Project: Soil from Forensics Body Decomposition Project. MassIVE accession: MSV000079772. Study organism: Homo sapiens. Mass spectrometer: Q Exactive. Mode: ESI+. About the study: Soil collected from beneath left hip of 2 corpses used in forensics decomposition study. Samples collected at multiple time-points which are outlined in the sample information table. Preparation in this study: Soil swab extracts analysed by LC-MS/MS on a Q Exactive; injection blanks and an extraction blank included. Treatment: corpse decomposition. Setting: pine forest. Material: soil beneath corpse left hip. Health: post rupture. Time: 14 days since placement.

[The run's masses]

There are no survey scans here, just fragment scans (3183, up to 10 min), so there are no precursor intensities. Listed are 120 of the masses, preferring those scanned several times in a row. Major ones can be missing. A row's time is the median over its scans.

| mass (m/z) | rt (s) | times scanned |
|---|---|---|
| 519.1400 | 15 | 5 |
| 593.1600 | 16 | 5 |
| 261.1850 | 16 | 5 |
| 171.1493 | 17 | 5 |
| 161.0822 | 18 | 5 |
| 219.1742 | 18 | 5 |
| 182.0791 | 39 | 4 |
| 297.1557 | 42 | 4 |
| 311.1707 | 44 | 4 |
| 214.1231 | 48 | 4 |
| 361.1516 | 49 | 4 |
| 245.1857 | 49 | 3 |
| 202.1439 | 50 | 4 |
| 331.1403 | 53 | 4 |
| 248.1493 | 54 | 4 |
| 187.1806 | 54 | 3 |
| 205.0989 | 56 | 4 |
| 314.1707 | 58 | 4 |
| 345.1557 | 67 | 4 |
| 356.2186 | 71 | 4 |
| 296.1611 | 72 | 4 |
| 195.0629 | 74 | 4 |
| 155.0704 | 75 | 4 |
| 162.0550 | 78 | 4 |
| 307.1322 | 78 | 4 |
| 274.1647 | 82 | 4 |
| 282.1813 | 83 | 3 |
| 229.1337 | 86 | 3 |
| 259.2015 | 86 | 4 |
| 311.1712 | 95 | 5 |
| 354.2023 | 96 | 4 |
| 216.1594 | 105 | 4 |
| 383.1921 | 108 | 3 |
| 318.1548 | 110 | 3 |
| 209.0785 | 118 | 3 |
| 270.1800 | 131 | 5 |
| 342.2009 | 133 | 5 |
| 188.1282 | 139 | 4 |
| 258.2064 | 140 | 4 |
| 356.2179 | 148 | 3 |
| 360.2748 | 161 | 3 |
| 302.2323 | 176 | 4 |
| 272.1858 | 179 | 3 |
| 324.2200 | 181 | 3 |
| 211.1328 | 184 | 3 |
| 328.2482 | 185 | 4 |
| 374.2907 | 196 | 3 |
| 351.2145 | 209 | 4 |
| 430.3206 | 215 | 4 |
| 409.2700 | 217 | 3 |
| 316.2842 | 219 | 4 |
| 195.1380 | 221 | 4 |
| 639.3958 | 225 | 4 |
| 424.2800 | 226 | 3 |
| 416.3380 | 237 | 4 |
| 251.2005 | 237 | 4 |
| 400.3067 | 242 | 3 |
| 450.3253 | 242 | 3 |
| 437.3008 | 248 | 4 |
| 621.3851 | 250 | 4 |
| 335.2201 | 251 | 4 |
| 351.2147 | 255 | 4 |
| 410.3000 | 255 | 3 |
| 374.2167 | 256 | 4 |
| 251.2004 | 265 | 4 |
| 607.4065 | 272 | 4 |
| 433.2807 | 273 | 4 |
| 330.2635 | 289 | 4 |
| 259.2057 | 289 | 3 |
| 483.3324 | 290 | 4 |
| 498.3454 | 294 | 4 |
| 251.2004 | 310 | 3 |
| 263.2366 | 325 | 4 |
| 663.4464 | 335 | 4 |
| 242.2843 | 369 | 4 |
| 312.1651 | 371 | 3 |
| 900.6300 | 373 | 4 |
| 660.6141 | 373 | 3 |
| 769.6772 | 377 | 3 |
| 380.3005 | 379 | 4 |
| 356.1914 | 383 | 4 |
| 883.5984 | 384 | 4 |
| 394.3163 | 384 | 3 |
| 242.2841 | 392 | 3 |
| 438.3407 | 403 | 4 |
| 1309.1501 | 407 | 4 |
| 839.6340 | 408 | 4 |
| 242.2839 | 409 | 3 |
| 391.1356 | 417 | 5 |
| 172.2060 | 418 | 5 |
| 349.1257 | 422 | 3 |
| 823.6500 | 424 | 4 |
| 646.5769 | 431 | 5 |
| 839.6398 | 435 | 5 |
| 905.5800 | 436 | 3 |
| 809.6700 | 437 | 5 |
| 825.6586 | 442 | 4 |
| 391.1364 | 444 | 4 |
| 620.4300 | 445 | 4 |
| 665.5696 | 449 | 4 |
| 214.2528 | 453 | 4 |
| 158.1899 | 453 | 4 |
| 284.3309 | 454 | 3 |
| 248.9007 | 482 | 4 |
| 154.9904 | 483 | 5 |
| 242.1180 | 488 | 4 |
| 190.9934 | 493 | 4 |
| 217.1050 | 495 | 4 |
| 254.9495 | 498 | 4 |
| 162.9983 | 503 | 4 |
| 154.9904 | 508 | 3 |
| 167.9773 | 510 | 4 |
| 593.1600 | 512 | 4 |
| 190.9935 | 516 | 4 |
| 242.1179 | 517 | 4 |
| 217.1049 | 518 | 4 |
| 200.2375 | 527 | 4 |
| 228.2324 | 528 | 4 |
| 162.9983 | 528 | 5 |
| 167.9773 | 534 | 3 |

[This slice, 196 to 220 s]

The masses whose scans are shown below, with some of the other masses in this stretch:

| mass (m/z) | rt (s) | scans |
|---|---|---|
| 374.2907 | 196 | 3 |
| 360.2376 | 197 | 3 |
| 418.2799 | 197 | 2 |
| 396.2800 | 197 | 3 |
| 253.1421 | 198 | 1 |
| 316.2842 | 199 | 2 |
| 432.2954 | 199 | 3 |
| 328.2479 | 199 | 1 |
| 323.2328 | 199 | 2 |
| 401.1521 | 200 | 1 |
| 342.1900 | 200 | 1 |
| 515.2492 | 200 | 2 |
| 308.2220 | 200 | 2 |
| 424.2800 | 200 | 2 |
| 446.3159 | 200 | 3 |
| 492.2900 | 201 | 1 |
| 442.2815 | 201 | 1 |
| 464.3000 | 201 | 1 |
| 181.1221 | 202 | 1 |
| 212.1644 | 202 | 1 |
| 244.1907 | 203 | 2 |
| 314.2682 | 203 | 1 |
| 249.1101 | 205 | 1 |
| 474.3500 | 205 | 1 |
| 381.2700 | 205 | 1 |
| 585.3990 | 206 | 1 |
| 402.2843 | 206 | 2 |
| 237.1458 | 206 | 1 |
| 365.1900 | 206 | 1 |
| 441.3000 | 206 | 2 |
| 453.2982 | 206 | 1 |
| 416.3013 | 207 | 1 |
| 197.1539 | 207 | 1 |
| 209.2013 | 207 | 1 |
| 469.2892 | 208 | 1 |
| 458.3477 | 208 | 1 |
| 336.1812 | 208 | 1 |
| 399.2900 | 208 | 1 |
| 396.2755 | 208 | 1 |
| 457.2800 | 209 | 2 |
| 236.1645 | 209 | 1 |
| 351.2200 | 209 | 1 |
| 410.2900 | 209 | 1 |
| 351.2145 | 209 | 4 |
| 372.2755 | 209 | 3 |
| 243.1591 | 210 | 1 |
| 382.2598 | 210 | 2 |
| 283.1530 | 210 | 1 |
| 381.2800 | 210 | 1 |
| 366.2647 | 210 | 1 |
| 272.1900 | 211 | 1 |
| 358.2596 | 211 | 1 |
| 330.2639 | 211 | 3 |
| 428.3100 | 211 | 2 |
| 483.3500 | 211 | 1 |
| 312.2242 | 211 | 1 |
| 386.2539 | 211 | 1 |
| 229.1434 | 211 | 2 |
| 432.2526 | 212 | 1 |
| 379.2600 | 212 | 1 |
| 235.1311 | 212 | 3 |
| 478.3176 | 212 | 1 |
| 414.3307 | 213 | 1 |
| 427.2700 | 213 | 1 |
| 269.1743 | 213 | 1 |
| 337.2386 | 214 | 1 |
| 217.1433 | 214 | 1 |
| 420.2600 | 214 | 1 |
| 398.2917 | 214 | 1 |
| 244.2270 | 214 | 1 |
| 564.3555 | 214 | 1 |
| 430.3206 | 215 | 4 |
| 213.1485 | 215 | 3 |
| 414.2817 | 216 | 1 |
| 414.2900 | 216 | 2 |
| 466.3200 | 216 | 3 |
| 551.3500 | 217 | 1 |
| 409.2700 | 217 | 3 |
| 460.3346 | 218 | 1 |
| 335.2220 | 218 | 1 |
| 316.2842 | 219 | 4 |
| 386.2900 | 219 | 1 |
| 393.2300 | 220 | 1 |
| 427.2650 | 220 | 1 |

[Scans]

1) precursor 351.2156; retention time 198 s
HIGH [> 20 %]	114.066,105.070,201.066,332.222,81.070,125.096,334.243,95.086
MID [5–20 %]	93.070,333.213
Small ions: 114.066 C4H8N3O+, 105.070 C8H9+, 95.086 C7H11+, 93.070 C7H9+, 81.070 C6H9+. No formula scored well. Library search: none.

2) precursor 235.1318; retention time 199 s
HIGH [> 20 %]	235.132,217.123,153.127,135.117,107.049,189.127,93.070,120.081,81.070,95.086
The ion is best explained as C14H19O3+.
Assigned peaks: 81.070 C6H9+ (C8H10O3 lost); 93.070 C7H9+ (C7H10O3 lost); 95.086 C7H11+ (C7H8O3 lost); 107.049 C7H7O+ (C7H12O2 lost); 135.117 C10H15+ (C4H4O3 lost); 153.127 C10H17O+ (C4H2O2 lost); 189.127 C13H17O+ (CH2O2 lost); 217.123 C14H17O2+ (H2O lost); 235.132 C14H19O3+ precursor

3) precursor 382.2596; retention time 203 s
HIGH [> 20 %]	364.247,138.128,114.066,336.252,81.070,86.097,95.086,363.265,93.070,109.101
Small ions: 138.128 C9H16N+, 114.066 C4H8N3O+, 109.101 C8H13+, 95.086 C7H11+, 93.070 C7H9+, 86.097 C5H12N+, 81.070 C6H9+. Often a marker: 86.097 (leucine or isoleucine immonium); isomers are possible. No formula scored well. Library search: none.

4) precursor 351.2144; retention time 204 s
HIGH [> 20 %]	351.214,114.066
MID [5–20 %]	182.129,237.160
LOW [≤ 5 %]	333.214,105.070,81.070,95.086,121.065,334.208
Small ions: 121.065 C8H9O+, 114.066 C4H8N3O+, 105.070 C8H9+, 95.086 C7H11+, 81.070 C6H9+. No formula scored well. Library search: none.

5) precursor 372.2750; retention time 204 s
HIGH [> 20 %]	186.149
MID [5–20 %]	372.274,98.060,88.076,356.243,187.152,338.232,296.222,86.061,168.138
Best ion formula, uncertain: C20H38NO5+. This scan alone may not settle the call. Estimated probability 0.62.
Assigned peaks: 86.061 C4H8NO+; 88.076 C4H10NO+; 98.060 C5H8NO+; 168.138 C10H18NO+; 186.149 C10H20NO2+ (C10H18O3 lost); 296.222 C17H30NO3+ (C3H8O2 lost); 338.232 C19H32NO4+; 356.243 C19H34NO5+ (CH4 lost); 372.274 C20H38NO5+ precursor

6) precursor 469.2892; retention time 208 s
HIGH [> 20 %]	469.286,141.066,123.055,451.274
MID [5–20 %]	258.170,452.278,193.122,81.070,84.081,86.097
Small ions: 141.066 C6H9N2O2+, 123.055 C6H7N2O+, 86.097 C5H12N+, 84.081 C5H10N+, 81.070 C6H9+. No formula scored well. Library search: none.

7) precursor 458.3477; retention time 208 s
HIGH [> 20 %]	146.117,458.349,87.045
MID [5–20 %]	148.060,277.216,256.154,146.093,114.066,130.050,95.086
Tentative formulas, best first: C25H48NO6+ 0.60. Assuming C25H48NO6+: peaks explained: 256.154 C13H22NO4+, 148.060 C5H10NO4+, 146.117 C7H16NO2+, 130.050 C5H8NO3+, 95.086 C7H11+, 87.045 C4H7O2+. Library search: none.

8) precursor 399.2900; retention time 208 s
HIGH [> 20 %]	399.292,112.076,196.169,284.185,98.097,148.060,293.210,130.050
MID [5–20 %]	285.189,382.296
Small ions: 130.050 C5H8NO3+, 112.076 C6H10NO+, 98.097 C6H12N+. No formula scored well. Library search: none.

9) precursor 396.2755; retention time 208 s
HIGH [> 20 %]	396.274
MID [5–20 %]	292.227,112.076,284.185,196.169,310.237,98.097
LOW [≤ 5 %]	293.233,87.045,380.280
Best ion formula, uncertain: C22H38NO5+. This scan alone may not settle the call. Estimated probability 0.64.
Assigned peaks: 87.045 C4H7O2+; 98.097 C6H12N+; 112.076 C6H10NO+; 196.169 C12H22NO+; 284.185 C15H26NO4+ (C7H12O lost); 292.227 C18H30NO2+ (C4H8O3 lost); 293.233 C15H33O5+ (C7H5N lost); 310.237 C18H32NO3+ (C4H6O2 lost); 396.274 C22H38NO5+ precursor

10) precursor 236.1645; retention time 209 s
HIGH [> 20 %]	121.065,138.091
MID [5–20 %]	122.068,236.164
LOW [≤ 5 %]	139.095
Level 2: C14H21NO2 | [M+H]+ | CCCCCC(=O)NCCc1ccc(O)cc1.
Assigned peaks: 121.065 C8H9O+ from *CCc1ccc(O)cc1; 138.091 C8H12NO+ (C6H10O lost); 236.164 C14H22NO2+ precursor

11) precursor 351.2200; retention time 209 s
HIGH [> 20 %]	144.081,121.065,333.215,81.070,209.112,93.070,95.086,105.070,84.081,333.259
Small ions: 144.081 C10H10N+, 121.065 C8H9O+, 105.070 C8H9+, 95.086 C7H11+, 93.070 C7H9+, 84.081 C5H10N+, 81.070 C6H9+. Often a marker: 84.081 (lysine or pipecolate immonium); isomers are possible. No formula scored well. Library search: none.

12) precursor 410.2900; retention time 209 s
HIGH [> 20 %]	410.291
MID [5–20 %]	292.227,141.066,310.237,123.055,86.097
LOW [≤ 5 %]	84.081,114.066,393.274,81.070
Best ion formula, uncertain: C23H40NO5+. Estimated probability 0.82.
Assigned peaks: 81.070 C6H9+; 84.081 C5H10N+; 86.097 C5H12N+; 292.227 C18H30NO2+ (C5H10O3 lost); 310.237 C18H32NO3+ (C5H8O2 lost); 410.291 C23H40NO5+ precursor

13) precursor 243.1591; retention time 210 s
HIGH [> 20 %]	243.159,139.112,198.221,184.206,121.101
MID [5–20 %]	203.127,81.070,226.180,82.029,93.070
Best ion formula, uncertain: C13H23O4+. Estimated probability 0.85.
Assigned peaks: 81.070 C6H9+ (C7H14O4 lost); 93.070 C7H9+ (C6H14O4 lost); 139.112 C9H15O+ (C4H8O3 lost); 203.127 C10H19O4+ (C3H4 lost); 243.159 C13H23O4+ precursor

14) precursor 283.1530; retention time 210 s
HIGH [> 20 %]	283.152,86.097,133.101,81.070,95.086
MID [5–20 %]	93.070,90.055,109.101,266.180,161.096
Small ions: 109.101 C8H13+, 95.086 C7H11+, 93.070 C7H9+, 90.055 C3H8NO2+, 86.097 C5H12N+, 81.070 C6H9+. Often a marker: 86.097 (leucine or isoleucine immonium); isomers are possible. No formula scored well. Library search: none.

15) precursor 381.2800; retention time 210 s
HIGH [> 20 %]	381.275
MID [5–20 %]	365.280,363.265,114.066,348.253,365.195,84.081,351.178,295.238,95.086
Small ions: 114.066 C4H8N3O+, 95.086 C7H11+, 84.081 C5H10N+. Often a marker: 84.081 (lysine or pipecolate immonium); isomers are possible. No formula scored well. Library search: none.

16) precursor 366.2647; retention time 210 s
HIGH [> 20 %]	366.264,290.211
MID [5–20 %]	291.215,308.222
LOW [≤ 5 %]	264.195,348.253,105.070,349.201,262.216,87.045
Best ion formula, uncertain: C21H36NO4+. Estimated probability 0.57.
Assigned peaks: 87.045 C4H7O2+; 105.070 C8H9+; 262.216 C17H28NO+ (C4H8O3 lost); 264.195 C16H26NO2+ (C5H10O2 lost); 290.211 C18H28NO2+ (C3H8O2 lost); 308.222 C18H30NO3+ (C3H6O lost); 348.253 C21H34NO3+ (H2O lost); 366.264 C21H36NO4+ precursor

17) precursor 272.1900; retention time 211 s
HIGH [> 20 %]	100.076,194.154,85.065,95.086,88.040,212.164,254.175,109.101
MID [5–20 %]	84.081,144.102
Small ions: 109.101 C8H13+, 95.086 C7H11+, 84.081 C5H10N+. Often a marker: 84.081 (lysine or pipecolate immonium); isomers are possible. No formula scored well. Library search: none.

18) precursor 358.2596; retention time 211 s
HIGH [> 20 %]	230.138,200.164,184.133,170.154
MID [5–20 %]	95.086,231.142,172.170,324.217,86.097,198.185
Tentative formulas, best first: C19H36NO5+ 0.52. Assuming C19H36NO5+: assigned product ions: 324.217 C18H30NO4+, 230.138 C11H20NO4+, 200.164 C11H22NO2+, 198.185 C12H24NO+, 184.133 C10H18NO2+, 172.170 C10H22NO+, 170.154 C10H20NO+, 95.086 C7H11+, 86.097 C5H12N+. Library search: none.

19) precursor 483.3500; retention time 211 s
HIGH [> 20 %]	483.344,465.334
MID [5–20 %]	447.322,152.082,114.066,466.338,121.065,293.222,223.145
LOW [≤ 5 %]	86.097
Small ions: 152.082 C7H10N3O+, 121.065 C8H9O+, 114.066 C4H8N3O+, 86.097 C5H12N+. Often a marker: 86.097 (leucine or isoleucine immonium); isomers are possible. No formula scored well. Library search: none.

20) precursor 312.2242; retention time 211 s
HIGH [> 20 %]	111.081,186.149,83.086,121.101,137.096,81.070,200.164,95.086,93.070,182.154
Best ion formula, uncertain: C18H31O4+. The selected precursor is its M+1 isotope peak. Estimated probability 0.71.

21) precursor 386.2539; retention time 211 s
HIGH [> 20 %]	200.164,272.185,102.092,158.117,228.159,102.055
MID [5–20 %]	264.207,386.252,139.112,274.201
Best ion formula, uncertain: C20H36NO6+. Estimated probability 0.86.
Assigned peaks: 102.055 C4H8NO2+; 102.092 C5H12NO+; 139.112 C9H15O+; 158.117 C8H16NO2+; 200.164 C11H22NO2+ (C9H14O4 lost); 228.159 C12H22NO3+ (C8H14O3 lost); 272.185 C14H26NO4+ (C6H10O2 lost); 274.201 C14H28NO4+ (C6H8O2 lost); 386.252 C20H36NO6+ precursor

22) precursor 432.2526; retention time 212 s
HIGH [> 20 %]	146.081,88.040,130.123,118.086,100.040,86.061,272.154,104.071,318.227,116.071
Tentative formulas, best first: C28H34NO3+ 0.74; C20H38N3O5S+ 0.13. If right, neutral C28H33NO3, [M+H]+. Assuming C28H34NO3+: fragments: 146.081 C6H12NO3+, 130.123 C7H16NO+, 118.086 C5H12NO2+, 116.071 C5H10NO2+, 104.071 C4H10NO2+, 100.040 C4H6NO2+, 88.040 C3H6NO2+, 86.061 C4H8NO+. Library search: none.

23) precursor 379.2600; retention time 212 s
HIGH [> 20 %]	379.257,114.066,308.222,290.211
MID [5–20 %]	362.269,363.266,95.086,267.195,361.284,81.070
Small ions: 114.066 C4H8N3O+, 95.086 C7H11+, 81.070 C6H9+. No formula scored well. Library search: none.

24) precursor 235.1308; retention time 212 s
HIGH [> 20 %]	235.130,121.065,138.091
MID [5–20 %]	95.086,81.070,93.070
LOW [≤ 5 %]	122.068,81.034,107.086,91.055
Ion C12H20NaO3+, likely [M+Na]+ of C12H20O3; structure open. This ion alone may not settle the call. Estimated probability 0.81.
Assigned peaks: 81.034 C5H5O+ (C7H15NaO2 lost); 81.070 C6H9+ (C6H11NaO3 lost); 91.055 C7H7+; 93.070 C7H9+ (C5H11NaO3 lost); 95.086 C7H11+ (C5H9NaO3 lost); 107.086 C8H11+ (C4H9NaO3 lost); 121.065 C8H9O+; 235.130 C12H20NaO3+ precursor

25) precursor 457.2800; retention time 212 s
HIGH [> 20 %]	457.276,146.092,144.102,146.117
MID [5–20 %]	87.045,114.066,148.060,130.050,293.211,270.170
Small ions: 146.092 C5H12N3O2+, 144.102 C7H14NO2+, 130.050 C5H8NO3+, 114.066 C4H8N3O+, 87.045 C4H7O2+. No formula scored well. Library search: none.

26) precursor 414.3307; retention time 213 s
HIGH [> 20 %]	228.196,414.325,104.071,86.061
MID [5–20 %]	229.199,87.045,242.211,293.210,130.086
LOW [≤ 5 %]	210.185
Small ions: 130.086 C6H12NO2+, 104.071 C4H10NO2+, 87.045 C4H7O2+, 86.061 C4H8NO+. No formula scored well. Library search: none.

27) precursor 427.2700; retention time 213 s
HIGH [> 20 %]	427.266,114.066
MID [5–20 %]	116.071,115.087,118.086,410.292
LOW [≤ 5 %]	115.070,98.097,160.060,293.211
Small ions: 118.086 C5H12NO2+, 116.071 C5H10NO2+, 115.087 C5H11N2O+, 114.066 C4H8N3O+, 98.097 C6H12N+. Tentative formulas, best first: C24H35N4O3+ 0.21. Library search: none.

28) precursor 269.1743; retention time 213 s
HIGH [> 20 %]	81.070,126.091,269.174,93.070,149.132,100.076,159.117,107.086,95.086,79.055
Composition C15H25O4+; not identified further. Estimated probability 1.00.
Assigned peaks: 79.055 C6H7+ (C9H18O4 lost); 81.070 C6H9+ (C9H16O4 lost); 93.070 C7H9+ (C8H16O4 lost); 95.086 C7H11+ (C8H14O4 lost); 107.086 C8H11+ (C7H14O4 lost); 149.132 C11H17+ (C4H8O4 lost); 159.117 C12H15+; 269.174 C15H25O4+ precursor

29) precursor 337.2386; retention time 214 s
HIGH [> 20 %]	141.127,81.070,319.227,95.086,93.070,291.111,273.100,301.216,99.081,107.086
The ion is best explained as C20H33O4+.
Assigned peaks: 81.070 C6H9+; 93.070 C7H9+; 95.086 C7H11+; 99.081 C6H11O+; 107.086 C8H11+; 141.127 C9H17O+ (C11H16O3 lost); 301.216 C20H29O2+ (2 H2O lost); 319.227 C20H31O3+ (H2O lost)

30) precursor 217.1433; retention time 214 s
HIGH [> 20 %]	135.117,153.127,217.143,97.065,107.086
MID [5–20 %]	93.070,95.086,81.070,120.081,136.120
Level 3: related to the [M+H]+ ion of Dodecanedioic acid, O=C(O)CCCCCCCCCCC(=O)O, with -CH2 (-14.0157 Da). So [M+H]+ of C11H20O4. Probably one CH2 fewer (demethylated form or lower homolog); the site is not known. The scaffold is a hypothesis.
Assigned peaks: 81.070 C6H9+ (C5H12O4 lost); 93.070 C7H9+; 95.086 C7H11+ (C4H10O4 lost); 97.065 C6H9O+ (C5H12O3 lost); 107.086 C8H11+; 135.117 C10H15+; 153.127 C10H17O+ (CH2O2 + H2O lost); 217.143 C11H21O4+ precursor

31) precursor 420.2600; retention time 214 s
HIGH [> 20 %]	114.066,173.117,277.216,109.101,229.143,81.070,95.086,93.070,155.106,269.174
Small ions: 114.066 C4H8N3O+, 109.101 C8H13+, 95.086 C7H11+, 93.070 C7H9+, 81.070 C6H9+. Tentative formulas, best first: C21H34N5O4+ 0.28. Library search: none.

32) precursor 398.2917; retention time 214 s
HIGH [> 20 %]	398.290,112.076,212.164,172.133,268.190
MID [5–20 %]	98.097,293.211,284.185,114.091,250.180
Composition C22H40NO5+; not identified further. Estimated probability 0.95.
Assigned peaks: 98.097 C6H12N+; 112.076 C6H10NO+; 114.091 C6H12NO+; 172.133 C9H18NO2+; 212.164 C12H22NO2+ (C10H18O3 lost); 250.180 C15H24NO2+ (C7H16O3 lost); 268.190 C15H26NO3+ (C7H14O2 lost); 284.185 C15H26NO4+ (C7H14O lost); 293.211 C18H29O3+ (C4H11NO2 lost); 398.290 C22H40NO5+ precursor

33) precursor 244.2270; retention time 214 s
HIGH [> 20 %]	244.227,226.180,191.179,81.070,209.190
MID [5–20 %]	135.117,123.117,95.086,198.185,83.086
Composition C14H30NO2+; not identified further. Estimated probability 1.00.
Assigned peaks: 81.070 C6H9+; 83.086 C6H11+ (C8H19NO2 lost); 95.086 C7H11+; 123.117 C9H15+; 191.179 C14H23+ (2 H2O + NH3 lost); 198.185 C12H24NO+ (C2H6O lost); 209.190 C14H25O+ (H2O + NH3 lost); 244.227 C14H30NO2+ precursor

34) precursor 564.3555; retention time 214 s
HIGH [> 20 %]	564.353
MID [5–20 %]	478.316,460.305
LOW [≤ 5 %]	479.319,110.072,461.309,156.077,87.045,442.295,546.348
Small ions: 156.077 C6H10N3O2+, 110.072 C5H8N3+, 87.045 C4H7O2+. Often a marker: 110.072 (histidine immonium); isomers are possible. No formula scored well. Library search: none.

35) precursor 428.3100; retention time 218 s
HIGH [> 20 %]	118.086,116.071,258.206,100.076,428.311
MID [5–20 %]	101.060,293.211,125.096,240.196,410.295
Small ions: 118.086 C5H12NO2+, 116.071 C5H10NO2+, 101.060 C5H9O2+, 100.076 C5H10NO+. No formula scored well. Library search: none.

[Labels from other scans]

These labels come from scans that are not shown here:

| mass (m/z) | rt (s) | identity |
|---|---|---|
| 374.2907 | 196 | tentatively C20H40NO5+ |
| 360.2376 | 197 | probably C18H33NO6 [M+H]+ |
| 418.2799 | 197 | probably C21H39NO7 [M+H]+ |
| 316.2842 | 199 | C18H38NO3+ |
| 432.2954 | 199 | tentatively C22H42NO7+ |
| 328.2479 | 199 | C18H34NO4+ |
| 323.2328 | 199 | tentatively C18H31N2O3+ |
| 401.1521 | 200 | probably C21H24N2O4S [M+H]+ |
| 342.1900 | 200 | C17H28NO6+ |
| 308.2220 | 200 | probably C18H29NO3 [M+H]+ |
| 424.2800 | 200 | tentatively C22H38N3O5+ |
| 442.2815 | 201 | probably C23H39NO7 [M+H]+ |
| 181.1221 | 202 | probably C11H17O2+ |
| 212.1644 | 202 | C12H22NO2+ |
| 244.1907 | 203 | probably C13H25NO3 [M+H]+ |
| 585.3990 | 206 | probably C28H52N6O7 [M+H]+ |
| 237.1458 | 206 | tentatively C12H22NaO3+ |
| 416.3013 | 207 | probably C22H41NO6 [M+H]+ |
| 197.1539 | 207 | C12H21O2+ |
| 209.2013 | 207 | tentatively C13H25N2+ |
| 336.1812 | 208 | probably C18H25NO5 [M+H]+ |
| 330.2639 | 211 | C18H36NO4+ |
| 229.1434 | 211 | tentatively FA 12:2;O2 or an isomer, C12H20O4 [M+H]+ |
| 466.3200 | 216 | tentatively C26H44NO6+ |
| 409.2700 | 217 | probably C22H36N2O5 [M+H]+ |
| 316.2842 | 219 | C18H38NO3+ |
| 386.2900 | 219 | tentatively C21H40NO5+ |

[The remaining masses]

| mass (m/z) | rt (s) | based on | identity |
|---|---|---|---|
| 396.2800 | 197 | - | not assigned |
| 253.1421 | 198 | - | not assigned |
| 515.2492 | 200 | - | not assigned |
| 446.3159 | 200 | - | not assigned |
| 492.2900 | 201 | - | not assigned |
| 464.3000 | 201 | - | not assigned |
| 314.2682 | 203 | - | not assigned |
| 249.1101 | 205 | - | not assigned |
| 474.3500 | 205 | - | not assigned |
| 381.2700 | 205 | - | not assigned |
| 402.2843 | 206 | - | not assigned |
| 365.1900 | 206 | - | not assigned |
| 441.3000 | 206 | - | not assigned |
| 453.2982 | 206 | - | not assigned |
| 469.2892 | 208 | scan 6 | not assigned |
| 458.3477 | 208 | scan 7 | not assigned |
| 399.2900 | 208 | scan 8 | not assigned |
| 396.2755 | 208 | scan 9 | tentatively C22H38NO5+ |
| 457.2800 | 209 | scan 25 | not assigned |
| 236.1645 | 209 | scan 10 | putatively CCCCCC(=O)NCCc1ccc(O)cc1, C14H21NO2 [M+H]+ |
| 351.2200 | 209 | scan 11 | not assigned |
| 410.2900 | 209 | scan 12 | tentatively C23H40NO5+ |
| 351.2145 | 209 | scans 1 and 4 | not assigned |
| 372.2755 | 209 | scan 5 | tentatively C20H38NO5+ |
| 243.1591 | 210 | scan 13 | tentatively C13H23O4+ |
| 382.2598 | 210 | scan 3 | not assigned |
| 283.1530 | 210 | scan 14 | not assigned |
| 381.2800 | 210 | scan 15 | not assigned |
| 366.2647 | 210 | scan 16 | tentatively C21H36NO4+ |
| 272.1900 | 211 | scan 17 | not assigned |
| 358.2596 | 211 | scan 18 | not assigned |
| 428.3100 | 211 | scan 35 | not assigned |
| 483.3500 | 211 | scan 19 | not assigned |
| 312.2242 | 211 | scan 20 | perhaps an isotope peak of C18H31O4+ |
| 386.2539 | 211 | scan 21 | tentatively C20H36NO6+ |
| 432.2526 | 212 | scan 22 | not assigned |
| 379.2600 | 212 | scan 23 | not assigned |
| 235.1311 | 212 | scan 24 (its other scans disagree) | probably C12H20O3 [M+Na]+ |
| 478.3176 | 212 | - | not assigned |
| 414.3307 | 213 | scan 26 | not assigned |
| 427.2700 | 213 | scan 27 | not assigned |
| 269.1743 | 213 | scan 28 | C15H25O4+ |
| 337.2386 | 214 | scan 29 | C20H33O4+ |
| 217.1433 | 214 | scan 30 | probably C11H20O4 [M+H]+ |
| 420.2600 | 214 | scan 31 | not assigned |
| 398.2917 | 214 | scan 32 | C22H40NO5+ |
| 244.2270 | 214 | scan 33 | C14H30NO2+ |
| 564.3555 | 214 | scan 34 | not assigned |
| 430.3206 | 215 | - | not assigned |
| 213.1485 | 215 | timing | probably [M+H]+ of the molecule that gives 235.1311 (C12H20O3) |
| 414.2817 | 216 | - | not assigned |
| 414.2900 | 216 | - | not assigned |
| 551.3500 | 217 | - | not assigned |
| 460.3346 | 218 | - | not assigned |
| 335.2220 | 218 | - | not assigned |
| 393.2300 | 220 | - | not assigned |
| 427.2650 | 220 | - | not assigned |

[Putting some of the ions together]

- At 212 s, 2 masses probably come from one molecule, C12H20O3: 235.1311 [M+Na]+ and 213.1485 [M+H]+.